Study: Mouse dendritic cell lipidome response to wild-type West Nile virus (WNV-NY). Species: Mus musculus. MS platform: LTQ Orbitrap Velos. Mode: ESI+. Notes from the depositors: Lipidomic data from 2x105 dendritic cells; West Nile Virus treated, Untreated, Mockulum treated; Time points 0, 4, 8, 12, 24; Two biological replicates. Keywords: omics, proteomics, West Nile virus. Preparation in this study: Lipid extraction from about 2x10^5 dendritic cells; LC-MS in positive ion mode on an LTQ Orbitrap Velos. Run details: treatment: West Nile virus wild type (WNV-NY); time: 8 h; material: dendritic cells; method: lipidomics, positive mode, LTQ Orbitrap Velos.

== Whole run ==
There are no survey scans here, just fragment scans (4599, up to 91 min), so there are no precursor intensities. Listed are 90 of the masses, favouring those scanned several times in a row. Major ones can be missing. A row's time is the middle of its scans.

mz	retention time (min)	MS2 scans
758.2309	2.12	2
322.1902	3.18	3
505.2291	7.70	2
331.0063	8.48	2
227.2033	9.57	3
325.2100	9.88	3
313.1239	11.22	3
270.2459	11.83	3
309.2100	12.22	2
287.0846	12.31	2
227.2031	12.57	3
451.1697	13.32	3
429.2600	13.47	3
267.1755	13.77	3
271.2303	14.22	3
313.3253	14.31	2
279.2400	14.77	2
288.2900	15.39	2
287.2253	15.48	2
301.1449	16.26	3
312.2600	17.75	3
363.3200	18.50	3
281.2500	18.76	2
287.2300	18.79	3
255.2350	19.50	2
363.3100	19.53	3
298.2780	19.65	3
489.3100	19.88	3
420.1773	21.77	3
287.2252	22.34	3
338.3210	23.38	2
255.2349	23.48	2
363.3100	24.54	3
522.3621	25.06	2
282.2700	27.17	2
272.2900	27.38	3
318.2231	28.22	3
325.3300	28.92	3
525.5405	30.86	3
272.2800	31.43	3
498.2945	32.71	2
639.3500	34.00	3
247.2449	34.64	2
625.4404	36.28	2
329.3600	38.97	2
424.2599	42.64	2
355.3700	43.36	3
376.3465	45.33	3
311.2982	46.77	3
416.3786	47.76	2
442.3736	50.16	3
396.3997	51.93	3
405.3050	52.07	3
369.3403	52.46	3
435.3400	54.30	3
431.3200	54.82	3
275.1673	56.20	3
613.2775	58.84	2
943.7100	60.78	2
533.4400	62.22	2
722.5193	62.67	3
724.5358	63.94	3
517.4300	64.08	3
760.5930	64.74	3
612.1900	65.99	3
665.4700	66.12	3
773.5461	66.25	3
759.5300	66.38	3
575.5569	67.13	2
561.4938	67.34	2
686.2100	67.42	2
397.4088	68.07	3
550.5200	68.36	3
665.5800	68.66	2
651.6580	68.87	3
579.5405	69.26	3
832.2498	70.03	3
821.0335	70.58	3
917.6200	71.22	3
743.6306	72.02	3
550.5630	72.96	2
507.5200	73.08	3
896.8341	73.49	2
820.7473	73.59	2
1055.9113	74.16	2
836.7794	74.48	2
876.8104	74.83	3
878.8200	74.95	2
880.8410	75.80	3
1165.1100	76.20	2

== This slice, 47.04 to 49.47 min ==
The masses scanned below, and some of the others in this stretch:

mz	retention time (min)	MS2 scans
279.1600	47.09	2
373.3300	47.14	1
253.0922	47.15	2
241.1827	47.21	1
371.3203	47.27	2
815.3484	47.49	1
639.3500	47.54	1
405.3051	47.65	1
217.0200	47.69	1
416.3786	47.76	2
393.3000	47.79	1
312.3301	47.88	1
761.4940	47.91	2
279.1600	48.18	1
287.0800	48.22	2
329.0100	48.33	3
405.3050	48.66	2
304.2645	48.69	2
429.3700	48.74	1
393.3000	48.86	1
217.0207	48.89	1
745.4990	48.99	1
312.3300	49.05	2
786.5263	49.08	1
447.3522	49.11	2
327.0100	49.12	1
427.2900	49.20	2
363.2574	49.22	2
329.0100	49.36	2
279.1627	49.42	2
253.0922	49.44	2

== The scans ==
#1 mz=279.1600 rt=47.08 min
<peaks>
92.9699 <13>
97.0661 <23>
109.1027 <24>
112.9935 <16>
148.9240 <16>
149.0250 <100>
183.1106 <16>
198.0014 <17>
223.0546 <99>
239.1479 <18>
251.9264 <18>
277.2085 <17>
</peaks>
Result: Likely formula C16H22O4 ([M+H]+, ion C16H23O4+).

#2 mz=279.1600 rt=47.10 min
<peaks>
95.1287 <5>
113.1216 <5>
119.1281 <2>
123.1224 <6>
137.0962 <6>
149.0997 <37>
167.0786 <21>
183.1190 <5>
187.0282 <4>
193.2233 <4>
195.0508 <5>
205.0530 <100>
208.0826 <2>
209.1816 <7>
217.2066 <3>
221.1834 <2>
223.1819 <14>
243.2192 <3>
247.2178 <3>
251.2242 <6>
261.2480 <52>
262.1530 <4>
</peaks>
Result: Ion formula C16H23O4+; adduct and structure open. This scan alone may not settle the call. Much of the strong signal is not assigned to this ion.

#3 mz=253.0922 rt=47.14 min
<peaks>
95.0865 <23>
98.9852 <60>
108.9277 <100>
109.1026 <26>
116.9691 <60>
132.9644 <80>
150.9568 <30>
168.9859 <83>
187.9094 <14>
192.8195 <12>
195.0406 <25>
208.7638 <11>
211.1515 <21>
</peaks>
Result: By mass alone: 109.1026 C8H13+, 95.0865 C7H11+.

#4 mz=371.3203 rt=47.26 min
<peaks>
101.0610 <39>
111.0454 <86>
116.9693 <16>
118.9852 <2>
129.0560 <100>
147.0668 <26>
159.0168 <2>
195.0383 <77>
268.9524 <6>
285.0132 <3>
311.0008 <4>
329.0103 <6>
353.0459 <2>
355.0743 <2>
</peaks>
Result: By mass alone: 147.0668 C6H11O4+, 129.0560 C6H9O3+, 111.0454 C6H7O2+, 101.0610 C5H9O2+.

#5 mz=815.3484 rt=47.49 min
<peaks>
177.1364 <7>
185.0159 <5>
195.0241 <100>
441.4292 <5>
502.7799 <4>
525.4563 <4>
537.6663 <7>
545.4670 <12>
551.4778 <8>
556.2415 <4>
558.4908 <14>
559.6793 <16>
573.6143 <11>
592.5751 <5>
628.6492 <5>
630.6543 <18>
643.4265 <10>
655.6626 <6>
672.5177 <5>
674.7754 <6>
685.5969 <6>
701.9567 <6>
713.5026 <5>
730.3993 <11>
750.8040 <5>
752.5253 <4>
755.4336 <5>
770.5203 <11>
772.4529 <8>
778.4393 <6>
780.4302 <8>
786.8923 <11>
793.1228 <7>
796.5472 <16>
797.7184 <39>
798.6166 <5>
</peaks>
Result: Best ion formula, uncertain: C40H56NaO16+.

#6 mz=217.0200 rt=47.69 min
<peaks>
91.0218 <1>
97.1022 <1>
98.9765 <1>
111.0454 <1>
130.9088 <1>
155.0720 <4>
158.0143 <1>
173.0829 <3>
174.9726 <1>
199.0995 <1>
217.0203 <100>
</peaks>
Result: Not annotated.

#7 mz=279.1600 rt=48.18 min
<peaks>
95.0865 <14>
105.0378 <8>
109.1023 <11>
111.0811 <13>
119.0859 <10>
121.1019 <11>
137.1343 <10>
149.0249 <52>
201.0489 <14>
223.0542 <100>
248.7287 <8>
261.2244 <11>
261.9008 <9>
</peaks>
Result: Best ion formula, uncertain: C16H23O4+. This spectrum alone may not be enough to confirm it.

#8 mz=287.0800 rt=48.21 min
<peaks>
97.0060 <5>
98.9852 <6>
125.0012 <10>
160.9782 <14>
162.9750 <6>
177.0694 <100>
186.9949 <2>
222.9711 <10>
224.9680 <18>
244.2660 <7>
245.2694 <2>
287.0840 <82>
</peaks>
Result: Ranked ion formulas (unconfirmed): C11H16N2O5P+ 0.29.

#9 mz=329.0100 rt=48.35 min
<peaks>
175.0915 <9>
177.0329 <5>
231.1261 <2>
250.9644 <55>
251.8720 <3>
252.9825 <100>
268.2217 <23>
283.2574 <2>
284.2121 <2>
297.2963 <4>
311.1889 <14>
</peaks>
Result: Ranked ion formulas (unconfirmed): C14H10NaO6S+ 0.09. Neutral losses: C6H6 to 250.9644.

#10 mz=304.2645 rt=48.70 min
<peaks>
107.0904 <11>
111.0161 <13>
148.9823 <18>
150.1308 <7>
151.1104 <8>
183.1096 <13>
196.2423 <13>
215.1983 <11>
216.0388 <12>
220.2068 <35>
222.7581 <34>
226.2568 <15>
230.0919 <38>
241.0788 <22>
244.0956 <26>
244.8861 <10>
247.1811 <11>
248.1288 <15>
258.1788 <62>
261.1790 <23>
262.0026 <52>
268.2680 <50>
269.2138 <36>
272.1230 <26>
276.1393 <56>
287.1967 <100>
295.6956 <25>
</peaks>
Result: Best ion formula, uncertain: C20H34NO+. Much of the strong signal is not assigned to this ion.

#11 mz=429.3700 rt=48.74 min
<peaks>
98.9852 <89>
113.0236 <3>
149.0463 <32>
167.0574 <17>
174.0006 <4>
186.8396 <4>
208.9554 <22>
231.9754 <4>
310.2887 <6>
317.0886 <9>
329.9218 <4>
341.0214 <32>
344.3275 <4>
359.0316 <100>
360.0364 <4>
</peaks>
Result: Likely siloxane background ion.

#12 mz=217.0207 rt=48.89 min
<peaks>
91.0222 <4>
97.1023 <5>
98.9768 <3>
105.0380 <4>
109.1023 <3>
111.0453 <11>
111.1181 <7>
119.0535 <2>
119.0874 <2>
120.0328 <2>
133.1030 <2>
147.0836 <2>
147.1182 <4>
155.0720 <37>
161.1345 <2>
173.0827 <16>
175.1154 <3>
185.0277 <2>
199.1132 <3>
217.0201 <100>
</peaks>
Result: No confident match or formula.

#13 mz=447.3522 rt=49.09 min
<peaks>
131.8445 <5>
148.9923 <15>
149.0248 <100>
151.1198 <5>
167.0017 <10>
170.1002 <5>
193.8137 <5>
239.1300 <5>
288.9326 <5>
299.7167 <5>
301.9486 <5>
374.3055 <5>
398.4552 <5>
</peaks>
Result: Ranked ion formulas (unconfirmed): C25H51O4S+ 0.15.

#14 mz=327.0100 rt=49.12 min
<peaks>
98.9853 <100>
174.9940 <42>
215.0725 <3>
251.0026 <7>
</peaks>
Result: Best ion formula, uncertain: C9H19Cl3O4P+.
Possible structures for C9H18Cl3O4P [M+H]+ (probability): 0.39 Tris(2-chloropropyl) phosphate, CC(Cl)COP(=O)(OCC(C)Cl)OCC(C)Cl | 0.17 Tris(1-chloro-2-propyl)phosphate, CC(CCl)OP(=O)(OC(C)CCl)OC(C)CCl | 0.06 bis(1-chloropropan-2-yl) 2-chloropropyl phosphate, CC(Cl)COP(=O)(OC(C)CCl)OC(C)CCl | 0.04 1-chloropropan-2-yl bis(2-chloropropyl) phosphate, CC(Cl)COP(=O)(OCC(C)Cl)OC(C)CCl | 0.04 Tris(3-chloropropyl) phosphate, O=P(OCCCCl)(OCCCCl)OCCCCl | 0.30 other

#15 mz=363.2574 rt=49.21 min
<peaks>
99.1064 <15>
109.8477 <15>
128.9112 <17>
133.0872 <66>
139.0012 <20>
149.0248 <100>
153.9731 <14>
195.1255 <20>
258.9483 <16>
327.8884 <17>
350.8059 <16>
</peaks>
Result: Ranked ion formulas (unconfirmed): C19H39O4S+ 0.14. By mass alone: 133.0872 C6H13O3+.

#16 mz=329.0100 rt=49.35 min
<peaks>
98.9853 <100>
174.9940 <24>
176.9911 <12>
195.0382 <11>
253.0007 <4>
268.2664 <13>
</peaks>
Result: Ranked ion formulas (unconfirmed): C13H11Cl2N2O4+ 0.15.

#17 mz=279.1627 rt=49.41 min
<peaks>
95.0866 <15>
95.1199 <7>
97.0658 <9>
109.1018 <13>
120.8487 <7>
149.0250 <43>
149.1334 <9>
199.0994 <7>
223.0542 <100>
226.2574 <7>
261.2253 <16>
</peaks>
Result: By mass alone: 95.0866 C7H11+.

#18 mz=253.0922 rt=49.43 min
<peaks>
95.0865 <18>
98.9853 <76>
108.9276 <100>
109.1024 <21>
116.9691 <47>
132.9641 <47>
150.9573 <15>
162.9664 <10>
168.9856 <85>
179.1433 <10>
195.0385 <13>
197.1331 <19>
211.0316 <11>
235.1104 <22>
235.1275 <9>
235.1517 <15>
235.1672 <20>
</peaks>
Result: By mass alone: 109.1024 C8H13+, 95.0865 C7H11+.

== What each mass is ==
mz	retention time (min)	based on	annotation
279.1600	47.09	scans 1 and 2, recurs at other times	probably C16H22O4 [M+H]+ (perhaps background, or a peak's tail)
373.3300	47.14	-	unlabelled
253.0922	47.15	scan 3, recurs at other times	unlabelled (perhaps background, or a peak's tail)
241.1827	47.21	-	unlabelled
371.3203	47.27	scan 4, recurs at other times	unlabelled (perhaps background, or a peak's tail)
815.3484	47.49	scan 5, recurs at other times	tentatively C40H56NaO16+ (perhaps background, or a peak's tail)
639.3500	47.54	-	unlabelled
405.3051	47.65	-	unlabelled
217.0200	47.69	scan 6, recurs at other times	unlabelled (perhaps background, or a peak's tail)
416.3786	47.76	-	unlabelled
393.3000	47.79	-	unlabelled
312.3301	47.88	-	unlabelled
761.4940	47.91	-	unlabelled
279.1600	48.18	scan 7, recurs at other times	tentatively C16H23O4+ (perhaps background, or a peak's tail)
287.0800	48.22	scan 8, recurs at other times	unlabelled (perhaps background, or a peak's tail)
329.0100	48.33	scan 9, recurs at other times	unlabelled (perhaps background, or a peak's tail)
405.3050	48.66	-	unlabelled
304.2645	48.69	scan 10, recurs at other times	tentatively C20H34NO+ (the spectrum may be mixed) (perhaps background, or a peak's tail)
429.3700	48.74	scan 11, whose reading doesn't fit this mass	unlabelled
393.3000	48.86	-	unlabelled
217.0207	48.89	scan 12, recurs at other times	unlabelled (perhaps background, or a peak's tail)
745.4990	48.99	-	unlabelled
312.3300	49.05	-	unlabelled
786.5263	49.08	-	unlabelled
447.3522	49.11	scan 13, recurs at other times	unlabelled (perhaps background, or a peak's tail)
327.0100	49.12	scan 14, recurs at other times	tentatively C9H19Cl3O4P+ (perhaps background, or a peak's tail)
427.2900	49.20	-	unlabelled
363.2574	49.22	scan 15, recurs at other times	unlabelled (perhaps background, or a peak's tail)
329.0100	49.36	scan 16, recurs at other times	unlabelled (perhaps background, or a peak's tail)
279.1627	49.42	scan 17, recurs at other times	unlabelled (perhaps background, or a peak's tail)
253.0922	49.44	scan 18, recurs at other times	unlabelled (perhaps background, or a peak's tail)